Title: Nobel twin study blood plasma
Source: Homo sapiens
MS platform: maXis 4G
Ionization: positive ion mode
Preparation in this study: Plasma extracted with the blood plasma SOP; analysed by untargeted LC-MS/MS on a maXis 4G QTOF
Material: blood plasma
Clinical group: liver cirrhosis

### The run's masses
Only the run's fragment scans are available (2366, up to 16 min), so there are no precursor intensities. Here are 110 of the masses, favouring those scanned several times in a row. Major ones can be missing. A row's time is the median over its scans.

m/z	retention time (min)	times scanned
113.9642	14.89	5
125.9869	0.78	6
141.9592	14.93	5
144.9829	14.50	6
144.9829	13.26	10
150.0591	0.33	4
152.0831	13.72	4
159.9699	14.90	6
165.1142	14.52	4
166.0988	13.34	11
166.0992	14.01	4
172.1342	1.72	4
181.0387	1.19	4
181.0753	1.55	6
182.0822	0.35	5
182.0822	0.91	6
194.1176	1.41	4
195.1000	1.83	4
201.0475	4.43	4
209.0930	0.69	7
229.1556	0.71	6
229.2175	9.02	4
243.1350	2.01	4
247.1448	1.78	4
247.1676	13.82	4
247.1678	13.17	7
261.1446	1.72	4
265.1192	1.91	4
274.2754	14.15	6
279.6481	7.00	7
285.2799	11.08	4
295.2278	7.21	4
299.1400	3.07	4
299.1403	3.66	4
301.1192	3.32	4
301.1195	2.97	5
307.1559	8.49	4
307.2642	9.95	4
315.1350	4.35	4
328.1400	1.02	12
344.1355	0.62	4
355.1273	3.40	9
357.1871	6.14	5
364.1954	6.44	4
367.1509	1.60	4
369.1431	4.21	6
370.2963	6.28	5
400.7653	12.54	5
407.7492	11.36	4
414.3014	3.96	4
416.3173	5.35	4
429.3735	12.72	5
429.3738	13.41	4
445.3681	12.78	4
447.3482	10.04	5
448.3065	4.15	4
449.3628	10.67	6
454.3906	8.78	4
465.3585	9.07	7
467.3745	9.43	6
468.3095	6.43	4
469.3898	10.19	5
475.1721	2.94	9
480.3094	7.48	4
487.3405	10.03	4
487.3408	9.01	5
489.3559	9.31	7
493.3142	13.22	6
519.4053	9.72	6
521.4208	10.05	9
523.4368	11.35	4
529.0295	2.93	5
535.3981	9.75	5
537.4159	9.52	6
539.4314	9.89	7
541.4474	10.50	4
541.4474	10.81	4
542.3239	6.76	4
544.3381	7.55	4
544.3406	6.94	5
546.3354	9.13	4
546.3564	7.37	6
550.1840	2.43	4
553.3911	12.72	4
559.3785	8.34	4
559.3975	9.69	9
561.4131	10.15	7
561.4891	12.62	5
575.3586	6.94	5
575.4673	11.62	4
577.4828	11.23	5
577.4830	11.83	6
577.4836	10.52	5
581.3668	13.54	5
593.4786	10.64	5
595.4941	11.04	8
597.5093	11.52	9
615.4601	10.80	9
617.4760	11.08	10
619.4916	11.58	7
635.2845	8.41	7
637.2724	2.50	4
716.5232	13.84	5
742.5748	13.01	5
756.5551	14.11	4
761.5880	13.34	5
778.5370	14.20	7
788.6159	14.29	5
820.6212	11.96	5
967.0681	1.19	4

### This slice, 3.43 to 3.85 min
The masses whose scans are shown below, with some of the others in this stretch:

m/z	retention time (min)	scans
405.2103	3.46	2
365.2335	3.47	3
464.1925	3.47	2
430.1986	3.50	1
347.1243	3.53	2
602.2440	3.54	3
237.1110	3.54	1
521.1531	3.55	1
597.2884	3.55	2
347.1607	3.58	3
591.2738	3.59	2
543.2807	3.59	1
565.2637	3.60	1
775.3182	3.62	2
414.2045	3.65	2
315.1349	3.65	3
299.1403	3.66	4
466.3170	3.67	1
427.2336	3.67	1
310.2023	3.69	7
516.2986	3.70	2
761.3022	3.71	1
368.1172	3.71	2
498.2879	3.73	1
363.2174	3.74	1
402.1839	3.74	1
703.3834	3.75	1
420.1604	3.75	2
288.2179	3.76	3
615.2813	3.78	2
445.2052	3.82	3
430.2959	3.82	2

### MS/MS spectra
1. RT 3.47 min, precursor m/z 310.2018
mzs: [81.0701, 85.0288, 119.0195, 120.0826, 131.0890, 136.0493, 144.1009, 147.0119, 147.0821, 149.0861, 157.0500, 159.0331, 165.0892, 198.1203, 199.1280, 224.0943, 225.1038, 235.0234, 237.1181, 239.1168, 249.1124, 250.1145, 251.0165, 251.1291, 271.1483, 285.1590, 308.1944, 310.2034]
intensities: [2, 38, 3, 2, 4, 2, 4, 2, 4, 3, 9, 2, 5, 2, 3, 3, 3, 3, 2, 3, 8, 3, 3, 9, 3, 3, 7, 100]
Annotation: Ion formula C17H28NO4+; adduct and structure open. Estimated probability 0.95. Class: Fatty Acyls.
Peak assignments:
- 81.0701 = C6H9+
- 85.0288 = C4H5O2+
- 147.0821 = C10H11O+
- 157.0500 = C7H9O4+
- 251.1291 = C14H19O4+
- 310.2034 = precursor

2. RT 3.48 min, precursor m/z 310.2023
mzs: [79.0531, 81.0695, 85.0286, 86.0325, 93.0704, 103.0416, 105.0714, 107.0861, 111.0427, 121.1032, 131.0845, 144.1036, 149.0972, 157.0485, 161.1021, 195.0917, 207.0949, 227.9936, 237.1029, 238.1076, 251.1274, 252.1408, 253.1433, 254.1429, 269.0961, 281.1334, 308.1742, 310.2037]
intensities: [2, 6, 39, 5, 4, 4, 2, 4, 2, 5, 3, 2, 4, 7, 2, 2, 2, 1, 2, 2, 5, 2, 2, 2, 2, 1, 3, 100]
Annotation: Lipid: CAR 10:3 (C17H27NO4, [M+H]+).
Peak assignments:
- 81.0695 = C6H9+
- 85.0286 = C4H5O2+
- 93.0704 = C7H9+
- 103.0416 = C7H5N+•
- 105.0714 = C8H9+
- 107.0861 = C8H11+
- 144.1036 = C7H14NO2+
- 149.0972 = C10H13O+
- 238.1076 = C12H16NO4+
- 253.1433 = C14H21O4+
- 310.2037 = precursor

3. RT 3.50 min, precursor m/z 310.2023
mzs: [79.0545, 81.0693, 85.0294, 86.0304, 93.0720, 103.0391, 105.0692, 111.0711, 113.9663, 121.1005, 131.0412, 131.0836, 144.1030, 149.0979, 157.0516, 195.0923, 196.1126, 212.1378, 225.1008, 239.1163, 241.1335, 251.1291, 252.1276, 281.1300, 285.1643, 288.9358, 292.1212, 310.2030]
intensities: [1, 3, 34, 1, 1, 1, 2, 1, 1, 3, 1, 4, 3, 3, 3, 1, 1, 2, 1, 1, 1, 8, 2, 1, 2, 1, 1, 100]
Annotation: Level 3: CAR 10:3 | C17H27NO4 | [M+H]+. Double-bond position and branching are not determined.
Peak assignments:
- 81.0693 = C6H9+
- 85.0294 = C4H5O2+
- 144.1030 = C7H14NO2+
- 251.1291 = C14H19O4+
- 310.2030 = precursor

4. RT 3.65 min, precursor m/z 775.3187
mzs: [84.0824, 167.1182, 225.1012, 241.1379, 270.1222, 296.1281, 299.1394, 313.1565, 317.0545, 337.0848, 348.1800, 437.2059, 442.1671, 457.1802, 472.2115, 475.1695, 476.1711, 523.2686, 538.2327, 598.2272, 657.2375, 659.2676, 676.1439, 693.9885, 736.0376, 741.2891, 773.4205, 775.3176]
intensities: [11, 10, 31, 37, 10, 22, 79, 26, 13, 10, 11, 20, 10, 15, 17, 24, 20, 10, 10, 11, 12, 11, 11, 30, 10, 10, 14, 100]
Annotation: Tentative composition C40H47N4O12+. Estimated probability 0.61. Class: Tetrapyrroles and derivatives.
Peak assignments:
- 167.1182 = C9H15N2O+
- 225.1012 = C11H15NO4+•
- 270.1222 = C12H18N2O5+•
- 299.1394 = C17H19N2O3+
- 313.1565 = C18H21N2O3+
- 538.2327 = C26H36NO11+
- 598.2272 = C38H32NO6+
- 741.2891 = C40H43N3O11+•
- 775.3176 = precursor

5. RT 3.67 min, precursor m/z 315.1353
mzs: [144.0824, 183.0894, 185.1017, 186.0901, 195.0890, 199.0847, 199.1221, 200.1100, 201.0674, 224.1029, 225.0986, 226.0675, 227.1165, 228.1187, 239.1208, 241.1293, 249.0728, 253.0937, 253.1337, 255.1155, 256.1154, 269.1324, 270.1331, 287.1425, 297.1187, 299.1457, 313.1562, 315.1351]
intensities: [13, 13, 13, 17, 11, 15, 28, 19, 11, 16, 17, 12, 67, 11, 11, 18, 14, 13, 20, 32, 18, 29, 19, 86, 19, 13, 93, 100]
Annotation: Likely formula C17H18N2O4 ([M+H]+, ion C17H19N2O4+).

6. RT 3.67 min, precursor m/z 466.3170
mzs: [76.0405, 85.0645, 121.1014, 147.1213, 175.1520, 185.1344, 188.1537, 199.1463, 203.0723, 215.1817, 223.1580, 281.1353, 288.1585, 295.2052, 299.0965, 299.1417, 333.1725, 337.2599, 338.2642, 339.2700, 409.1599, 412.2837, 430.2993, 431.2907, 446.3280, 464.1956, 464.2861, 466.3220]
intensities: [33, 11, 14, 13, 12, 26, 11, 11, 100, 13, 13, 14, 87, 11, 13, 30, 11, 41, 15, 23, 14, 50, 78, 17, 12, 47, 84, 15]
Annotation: Tentative composition C26H44NO6+. Estimated probability 0.82. Class: Steroids and steroid derivatives.
Possible structures for C26H43NO6 [M+H]+ (probability):
- CC(CCC(=O)NCC(=O)O)C1CCC2C3(O)CCC4CC(O)CCC4(C)C3CC(O)C12C (4%)
- CC(CCC(=O)NCC(=O)O)C1CCC2C3CC(O)C4CC(O)CCC4(C)C3CC(O)C12C (4%)
- CC(CCC(=O)NCC(=O)O)C1CCC2C3CC(O)C4C(O)CCCC4(C)C3CC(O)C12C (3%)
- other (89%)
Peak assignments:
- 76.0405 = C2H6NO2+
- 85.0645 = C5H9O+
- 121.1014 = C9H13+
- 185.1344 = C14H17+
- 203.0723 = C12H11O3+
- 215.1817 = C16H23+
- 223.1580 = C13H21NO2+•
- 337.2599 = C17H37O6+
- 339.2700 = C24H35O+
- 412.2837 = C23H40O6+•
- 430.2993 = C26H40NO4+
- 466.3220 = precursor

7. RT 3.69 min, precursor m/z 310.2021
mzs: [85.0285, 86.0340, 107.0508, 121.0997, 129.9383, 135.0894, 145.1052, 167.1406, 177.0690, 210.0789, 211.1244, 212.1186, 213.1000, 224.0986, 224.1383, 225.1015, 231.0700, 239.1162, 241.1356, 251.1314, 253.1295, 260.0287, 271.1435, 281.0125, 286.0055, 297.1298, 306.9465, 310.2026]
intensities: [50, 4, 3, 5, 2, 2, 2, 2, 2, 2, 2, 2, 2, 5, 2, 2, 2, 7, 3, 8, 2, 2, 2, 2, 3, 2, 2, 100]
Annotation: Likely formula C17H27NO4 ([M+H]+, ion C17H28NO4+). Estimated probability 0.82. Class: Fatty Acyls.
Peak assignments:
- 85.0285 = C4H5O2+
- 239.1162 = C12H17NO4+•
- 310.2026 = precursor

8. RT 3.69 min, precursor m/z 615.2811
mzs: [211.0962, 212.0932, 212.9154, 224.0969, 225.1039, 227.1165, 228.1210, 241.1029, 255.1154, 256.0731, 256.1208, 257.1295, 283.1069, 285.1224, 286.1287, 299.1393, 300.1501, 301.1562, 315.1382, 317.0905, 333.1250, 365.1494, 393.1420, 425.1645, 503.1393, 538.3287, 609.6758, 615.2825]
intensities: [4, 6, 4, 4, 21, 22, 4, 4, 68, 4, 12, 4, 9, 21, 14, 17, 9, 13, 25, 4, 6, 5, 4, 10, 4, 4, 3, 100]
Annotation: Likely formula C34H38N4O7 ([M+H]+, ion C34H39N4O7+). Estimated probability 0.91.
Peak assignments:
- 212.0932 = C10H14NO4+
- 225.1039 = C14H13N2O+
- 227.1165 = C11H17NO4+•
- 255.1154 = C15H15N2O2+
- 256.0731 = C13H10N3O3+
- 257.1295 = C15H17N2O2+
- 283.1069 = C13H17NO6+•
- 299.1393 = C17H19N2O3+
- 300.1501 = C20H18N3+
- 301.1562 = C17H21N2O3+
- 317.0905 = C14H13N4O5+
- 333.1250 = C20H17N2O3+
- 393.1420 = C17H21N4O7+
- 425.1645 = C25H21N4O3+
- 615.2825 = precursor

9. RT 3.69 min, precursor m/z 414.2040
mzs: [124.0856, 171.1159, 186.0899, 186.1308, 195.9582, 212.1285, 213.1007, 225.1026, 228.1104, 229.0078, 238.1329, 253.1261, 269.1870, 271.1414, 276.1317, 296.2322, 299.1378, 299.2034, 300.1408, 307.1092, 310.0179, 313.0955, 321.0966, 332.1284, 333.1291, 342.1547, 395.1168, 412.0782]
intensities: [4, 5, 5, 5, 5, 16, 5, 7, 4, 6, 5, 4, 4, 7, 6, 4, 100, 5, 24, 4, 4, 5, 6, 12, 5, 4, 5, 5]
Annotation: Tentative composition C22H28N3O5+.

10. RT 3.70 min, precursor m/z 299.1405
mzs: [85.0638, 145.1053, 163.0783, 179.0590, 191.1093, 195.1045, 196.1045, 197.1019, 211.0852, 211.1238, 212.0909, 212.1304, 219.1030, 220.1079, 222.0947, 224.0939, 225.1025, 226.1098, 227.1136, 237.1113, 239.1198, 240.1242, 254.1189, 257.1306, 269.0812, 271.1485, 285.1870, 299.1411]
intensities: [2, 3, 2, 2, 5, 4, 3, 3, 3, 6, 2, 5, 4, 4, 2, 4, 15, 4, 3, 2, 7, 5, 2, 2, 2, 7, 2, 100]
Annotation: Likely formula C17H18N2O3 ([M+H]+, ion C17H19N2O3+).

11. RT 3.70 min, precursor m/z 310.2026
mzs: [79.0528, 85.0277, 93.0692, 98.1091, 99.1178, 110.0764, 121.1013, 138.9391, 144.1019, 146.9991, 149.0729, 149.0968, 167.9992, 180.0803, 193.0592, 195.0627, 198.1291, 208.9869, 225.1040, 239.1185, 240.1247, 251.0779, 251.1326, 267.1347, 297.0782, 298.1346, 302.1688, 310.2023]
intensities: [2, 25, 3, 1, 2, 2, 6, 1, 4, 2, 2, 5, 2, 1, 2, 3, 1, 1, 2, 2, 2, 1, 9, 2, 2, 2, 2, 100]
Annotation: Ion formula C17H28NO4+; adduct and structure open.

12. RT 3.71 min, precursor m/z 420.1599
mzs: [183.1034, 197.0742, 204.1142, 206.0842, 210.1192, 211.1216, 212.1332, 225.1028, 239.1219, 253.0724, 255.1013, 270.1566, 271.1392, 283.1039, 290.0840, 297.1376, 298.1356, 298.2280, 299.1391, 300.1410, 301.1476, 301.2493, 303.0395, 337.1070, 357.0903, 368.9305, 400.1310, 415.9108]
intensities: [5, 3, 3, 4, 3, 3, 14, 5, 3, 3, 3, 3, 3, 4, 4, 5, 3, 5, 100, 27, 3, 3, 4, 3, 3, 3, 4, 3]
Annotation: Tentative formulas, best first: C20H26N3O5S+ 0.35.

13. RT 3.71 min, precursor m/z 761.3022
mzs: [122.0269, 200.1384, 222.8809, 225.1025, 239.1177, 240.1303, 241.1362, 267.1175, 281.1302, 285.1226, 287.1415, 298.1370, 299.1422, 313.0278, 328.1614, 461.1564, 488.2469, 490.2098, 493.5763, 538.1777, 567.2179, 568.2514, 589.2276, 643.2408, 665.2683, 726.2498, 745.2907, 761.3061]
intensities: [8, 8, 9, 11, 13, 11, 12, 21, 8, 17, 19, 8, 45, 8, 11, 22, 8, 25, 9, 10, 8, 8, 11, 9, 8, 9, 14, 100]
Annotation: Likely formula C39H44N4O12 ([M+H]+, ion C39H45N4O12+). Estimated probability 0.75. Class: Tetrapyrroles and derivatives.
Possible structures for C39H44N4O12 [M+H]+ (probability):
- Bilirubin glucuronide, C=CC1=C(C)C(=Cc2[nH]c(Cc3[nH]c(C=C4NC(=O)C(C)=C4C=C)c(C)c3CCC(=O)O)c(CCC(=O)OC3OC(C(=O)O)C(O)C(O)C3O)c2C)NC1=O (21%)
- mono(glucosyluronic acid)bilirubin, C=CC1=C(C)C(=Cc2[nH]c(Cc3[nH]c(C=C4NC(=O)C(C)=C4C=C)c(C)c3CCC(=O)OC3OC(C(=O)O)C(O)C(O)C3O)c(CCC(=O)O)c2C)NC1=O (13%)
- C=CC1=C(C)C(=Cc2[nH]c(Cc3[nH]c(C=C4NC(=O)C(C)=C4C=C)c(C)c3CCC(=O)O)c(CCC(=O)OC3C(O)OC(C(=O)O)C(O)C3O)c2C)NC1=O (5%)
- C=CC1=C(C)C(=Cc2[nH]c(Cc3[nH]c(C=C4NC(=O)C(C)=C4C=C)c(C)c3CCC(=O)O)c(CCC(=O)OC3C(O)C(O)OC(C(=O)O)C3O)c2C)NC1=O (4%)
- C=CC1=C(C)C(=CC2=NC(Cc3[nH]c(C=C4NC(=O)C(C)=C4C=C)c(C)c3CCC(=O)OC3OC(C(=O)O)C(O)C(O)C3O)C(CCC(=O)O)=C2C)NC1=O (4%)
- other (53%)
Peak assignments:
- 225.1025 = C14H13N2O+
- 239.1177 = C15H15N2O+
- 241.1362 = C15H17N2O+
- 267.1175 = C21H15+
- 281.1302 = C17H17N2O2+
- 285.1226 = C13H19NO6+•
- 287.1415 = C16H19N2O3+
- 299.1422 = C17H19N2O3+
- 328.1614 = C12H26NO9+
- 490.2098 = C25H32NO9+
- 643.2408 = C34H35N4O9+
- 745.2907 = C39H43N3O12+•
- 761.3061 = precursor

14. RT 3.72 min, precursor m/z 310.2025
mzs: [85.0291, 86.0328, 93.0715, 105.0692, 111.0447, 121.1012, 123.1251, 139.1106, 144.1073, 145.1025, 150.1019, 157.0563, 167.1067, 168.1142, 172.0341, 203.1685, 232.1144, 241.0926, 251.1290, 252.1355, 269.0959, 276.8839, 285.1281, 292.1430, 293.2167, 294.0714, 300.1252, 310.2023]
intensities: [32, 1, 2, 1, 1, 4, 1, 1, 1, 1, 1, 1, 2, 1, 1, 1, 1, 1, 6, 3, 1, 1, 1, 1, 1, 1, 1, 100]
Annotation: Ion formula C17H28NO4+; adduct and structure open. Estimated probability 1.00. Class: Fatty Acyls.
Peak assignments:
- 85.0291 = C4H5O2+
- 121.1012 = C9H13+
- 167.1067 = C10H15O2+
- 251.1290 = C14H19O4+
- 310.2023 = precursor

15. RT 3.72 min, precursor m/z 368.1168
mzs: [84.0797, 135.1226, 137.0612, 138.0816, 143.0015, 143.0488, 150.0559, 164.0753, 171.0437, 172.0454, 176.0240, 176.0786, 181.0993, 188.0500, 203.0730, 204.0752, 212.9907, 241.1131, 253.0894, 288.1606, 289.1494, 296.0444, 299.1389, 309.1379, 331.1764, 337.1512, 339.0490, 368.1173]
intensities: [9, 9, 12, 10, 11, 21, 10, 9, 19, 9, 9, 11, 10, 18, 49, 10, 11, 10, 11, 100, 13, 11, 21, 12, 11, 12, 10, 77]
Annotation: Likely formula C17H21NO6S ([M+H]+, ion C17H22NO6S+). A better scan would help confirm this. Estimated probability 0.92.
Possible structures for C17H21NO6S [M+H]+ (probability):
- COc1cc(C=CC=CC(=O)N2CCCCC2)ccc1OS(=O)(=O)O (in silico) (19%)
- other (81%)
Peak assignments:
- 137.0612 = C8H9O2+
- 143.0015 = C2H7O5S+
- 143.0488 = C10H7O+
- 150.0559 = C8H8NO2+
- 164.0753 = C6H14NO2S+
- 203.0730 = C15H9N+•
- 241.1131 = C12H19NO2S+•
- 253.0894 = C13H17O3S+
- 288.1606 = C17H22NO3+
- 368.1173 = precursor

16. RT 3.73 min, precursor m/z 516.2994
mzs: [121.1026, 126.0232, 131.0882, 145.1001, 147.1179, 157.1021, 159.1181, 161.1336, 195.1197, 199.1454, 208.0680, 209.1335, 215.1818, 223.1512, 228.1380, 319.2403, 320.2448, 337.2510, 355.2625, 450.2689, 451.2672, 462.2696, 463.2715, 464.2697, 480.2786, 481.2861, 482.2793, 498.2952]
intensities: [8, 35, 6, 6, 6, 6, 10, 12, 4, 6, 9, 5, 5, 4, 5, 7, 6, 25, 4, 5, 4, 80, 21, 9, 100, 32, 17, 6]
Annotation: Formula C26H45NO7S, ion [M+H]+. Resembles taurohyocholic acid (CC(CCC(=O)NCCS(=O)(=O)O)C1CCC2C3C(O)C(O)C4CC(O)CCC4(C)C3CCC12C) but not peak for peak; possibly an isomer. The isomer Taurocholic acid (CC(CCC(=O)NCCS(=O)(=O)O)C1CCC2C3C(O)CC4CC(O)CCC4(C)C3CC(O)C12C) fits about as well. Class: Lipids and lipid-like molecules > Steroids and steroid derivatives.
Peak assignments:
- 126.0232 = C2H8NO3S+
- 450.2689 = C25H40NO4S+
- 462.2696 = C26H40NO4S+
- 464.2697 = C22H42NO7S+
- 480.2786 = C26H42NO5S+
- 481.2861 = C26H43NO5S+•

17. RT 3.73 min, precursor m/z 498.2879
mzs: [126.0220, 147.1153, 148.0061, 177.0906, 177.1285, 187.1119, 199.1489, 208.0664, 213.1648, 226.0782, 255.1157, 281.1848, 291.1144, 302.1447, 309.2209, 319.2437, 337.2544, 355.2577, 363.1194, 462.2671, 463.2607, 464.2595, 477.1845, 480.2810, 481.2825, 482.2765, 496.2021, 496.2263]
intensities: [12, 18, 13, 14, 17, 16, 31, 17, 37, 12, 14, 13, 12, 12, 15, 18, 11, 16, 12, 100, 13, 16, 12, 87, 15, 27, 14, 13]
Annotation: Comes out with scan 16, and together they fit one molecule, C26H45NO7S, as [M+H]+ there and [M+H-H2O]+ here. So this ion is probably C26H44NO6S+.
Peak assignments:
- 126.0220 = C2H8NO3S+
- 148.0061 = C4H6NO3S+
- 177.1285 = C12H17O+
- 187.1119 = C13H15O+
- 199.1489 = C15H19+
- 213.1648 = C16H21+
- 226.0782 = C18H10+•
- 302.1447 = C14H24NO4S+
- 319.2437 = C24H31+
- 337.2544 = C24H33O+
- 462.2671 = C26H40NO4S+
- 464.2595 = C26H40O5S+•
- 480.2810 = C26H42NO5S+

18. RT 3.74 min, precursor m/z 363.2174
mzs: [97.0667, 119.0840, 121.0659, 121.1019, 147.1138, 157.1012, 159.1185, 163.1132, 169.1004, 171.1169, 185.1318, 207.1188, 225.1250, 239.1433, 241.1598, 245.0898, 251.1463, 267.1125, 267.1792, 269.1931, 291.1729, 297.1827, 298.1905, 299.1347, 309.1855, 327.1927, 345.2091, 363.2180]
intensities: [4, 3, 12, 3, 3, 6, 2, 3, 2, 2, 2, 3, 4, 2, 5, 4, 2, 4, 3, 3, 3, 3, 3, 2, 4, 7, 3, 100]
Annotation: Likely Hydrocortisone, CC12CCC(=O)C=C1CCC1C2C(O)CC2(C)C1CCC2(O)C(=O)CO or a close isomer (C21H30O5, [M+H]+).

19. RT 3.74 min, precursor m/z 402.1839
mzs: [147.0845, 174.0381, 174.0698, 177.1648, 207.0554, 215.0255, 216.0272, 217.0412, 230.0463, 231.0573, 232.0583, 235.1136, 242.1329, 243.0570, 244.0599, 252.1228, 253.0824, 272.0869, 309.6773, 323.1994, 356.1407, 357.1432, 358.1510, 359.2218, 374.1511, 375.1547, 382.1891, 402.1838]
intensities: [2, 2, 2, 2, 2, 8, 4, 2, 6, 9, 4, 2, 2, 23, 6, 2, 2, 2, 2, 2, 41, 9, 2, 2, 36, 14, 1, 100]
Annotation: Tentative composition C21H25FN3O4+. Estimated probability 0.57.
Peak assignments:
- 230.0463 = C12H8NO4+
- 231.0573 = C12H8FN2O2+
- 243.0570 = C13H8FN2O2+
- 272.0869 = C19H11FN+
- 356.1407 = C19H19FN3O3+
- 374.1511 = C19H21FN3O4+
- 402.1838 = precursor

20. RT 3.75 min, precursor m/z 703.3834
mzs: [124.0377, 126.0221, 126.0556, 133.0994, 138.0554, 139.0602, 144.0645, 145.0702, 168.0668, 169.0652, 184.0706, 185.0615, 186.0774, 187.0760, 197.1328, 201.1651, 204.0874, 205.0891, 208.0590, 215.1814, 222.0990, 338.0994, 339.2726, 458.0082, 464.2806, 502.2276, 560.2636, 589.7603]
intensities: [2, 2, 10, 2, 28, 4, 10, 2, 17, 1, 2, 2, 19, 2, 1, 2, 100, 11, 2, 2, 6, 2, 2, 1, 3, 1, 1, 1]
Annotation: [M+H]+ of C34H58N2O11S; a weak lead is CC(=O)NC1C(OC2CCC3(C)C(C2)CC(O)C2C3CCC3(C)C(C(C)CCC(=O)NCCS(=O)(=O)O)CCC23)OC(CO)C(O)C1O or something close to it. Estimated probability 0.52. Class: Steroids and steroid derivatives.
Possible structures for C34H58N2O11S [M+H]+ (probability):
- CC(=O)NC1C(OC2CCC3(C)C(C2)CC(O)C2C3CCC3(C)C(C(C)CCC(=O)NCCS(=O)(=O)O)CCC23)OC(CO)C(O)C1O (36%)
- CC(=O)NC1C(OC2CCC3(C)C(CCC4C3CC(O)C3(C)C(C(C)CCC(=O)NCCS(=O)(=O)O)CCC43)C2)OC(CO)C(O)C1O (10%)
- CC(=O)NC1C(OC2CC3CC(O)CCC3(C)C3CCC4(C)C(C(C)CCC(=O)NCCS(=O)(=O)O)CCC4C23)OC(CO)C(O)C1O (in silico) (5%)
- other (49%)
Peak assignments:
- 126.0556 = C6H8NO2+
- 138.0554 = C7H8NO2+
- 168.0668 = C8H10NO3+
- 186.0774 = C8H12NO4+
- 204.0874 = C8H14NO5+
- 222.0990 = C8H16NO6+

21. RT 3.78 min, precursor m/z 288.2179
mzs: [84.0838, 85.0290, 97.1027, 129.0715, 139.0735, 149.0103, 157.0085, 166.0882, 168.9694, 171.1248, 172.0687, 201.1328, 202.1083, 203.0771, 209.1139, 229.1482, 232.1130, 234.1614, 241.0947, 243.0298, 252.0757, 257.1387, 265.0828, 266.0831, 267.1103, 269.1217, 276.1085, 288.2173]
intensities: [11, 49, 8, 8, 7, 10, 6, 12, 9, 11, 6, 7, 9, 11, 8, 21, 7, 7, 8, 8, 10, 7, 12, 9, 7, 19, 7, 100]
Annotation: Ion formula C15H30NO4+; adduct and structure open.

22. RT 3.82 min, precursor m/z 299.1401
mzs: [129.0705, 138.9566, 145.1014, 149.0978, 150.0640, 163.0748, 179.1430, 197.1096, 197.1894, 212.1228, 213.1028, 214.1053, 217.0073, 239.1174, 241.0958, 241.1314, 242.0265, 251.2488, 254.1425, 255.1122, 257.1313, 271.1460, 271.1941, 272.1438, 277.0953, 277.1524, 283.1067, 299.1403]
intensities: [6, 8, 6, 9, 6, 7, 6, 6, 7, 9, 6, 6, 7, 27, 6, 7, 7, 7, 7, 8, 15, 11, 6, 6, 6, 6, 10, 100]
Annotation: Tentative composition C17H19N2O3+.

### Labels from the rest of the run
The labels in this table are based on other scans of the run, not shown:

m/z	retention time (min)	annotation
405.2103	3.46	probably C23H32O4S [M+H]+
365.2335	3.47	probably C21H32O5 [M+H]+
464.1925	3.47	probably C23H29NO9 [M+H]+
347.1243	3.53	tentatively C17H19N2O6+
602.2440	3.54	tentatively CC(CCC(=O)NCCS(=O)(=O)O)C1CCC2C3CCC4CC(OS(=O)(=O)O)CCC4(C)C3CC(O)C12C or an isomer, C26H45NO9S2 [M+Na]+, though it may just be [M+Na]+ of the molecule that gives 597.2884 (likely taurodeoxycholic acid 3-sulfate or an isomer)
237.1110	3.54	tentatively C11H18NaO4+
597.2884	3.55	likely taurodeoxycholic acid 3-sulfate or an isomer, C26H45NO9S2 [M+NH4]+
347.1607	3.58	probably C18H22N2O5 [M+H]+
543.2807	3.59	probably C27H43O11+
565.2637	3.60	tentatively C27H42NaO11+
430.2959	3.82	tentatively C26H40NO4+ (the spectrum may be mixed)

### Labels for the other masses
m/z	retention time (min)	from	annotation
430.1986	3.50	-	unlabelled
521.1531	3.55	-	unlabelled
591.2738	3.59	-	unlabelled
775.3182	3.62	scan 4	tentatively C40H47N4O12+
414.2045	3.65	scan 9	tentatively C22H28N3O5+
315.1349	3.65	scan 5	probably C17H18N2O4 [M+H]+
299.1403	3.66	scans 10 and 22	probably C17H18N2O3 [M+H]+
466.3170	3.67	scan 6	tentatively C26H44NO6+
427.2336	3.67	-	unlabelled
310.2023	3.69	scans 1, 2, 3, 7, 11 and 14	CAR 10:3, C17H27NO4 [M+H]+
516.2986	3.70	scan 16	tentatively taurohyocholic acid or an isomer, C26H45NO7S [M+H]+
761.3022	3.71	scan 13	probably C39H44N4O12 [M+H]+
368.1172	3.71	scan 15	probably C17H21NO6S [M+H]+
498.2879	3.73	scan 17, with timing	probably [M+H-H2O]+ of the molecule that gives 516.2986 (tentatively taurohyocholic acid or an isomer)
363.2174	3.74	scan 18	likely Hydrocortisone or an isomer, C21H30O5 [M+H]+
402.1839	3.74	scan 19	tentatively C21H25FN3O4+
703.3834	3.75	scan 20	tentatively CC(=O)NC1C(OC2CCC3(C)C(C2)CC(O)C2C3CCC3(C)C(C(C)CCC(=O)NCCS(=O)(=O)O)CCC23)OC(CO)C(O)C1O or an isomer, C34H58N2O11S [M+H]+
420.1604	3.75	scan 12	unlabelled
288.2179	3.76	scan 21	probably C15H30NO4+
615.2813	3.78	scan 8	probably C34H38N4O7 [M+H]+
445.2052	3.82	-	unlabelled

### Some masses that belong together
- At 3.70 min, 2 masses probably come from one molecule, tentatively taurohyocholic acid or an isomer (C26H45NO7S): 516.2986 [M+H]+ and 498.2879 [M+H-H2O]+.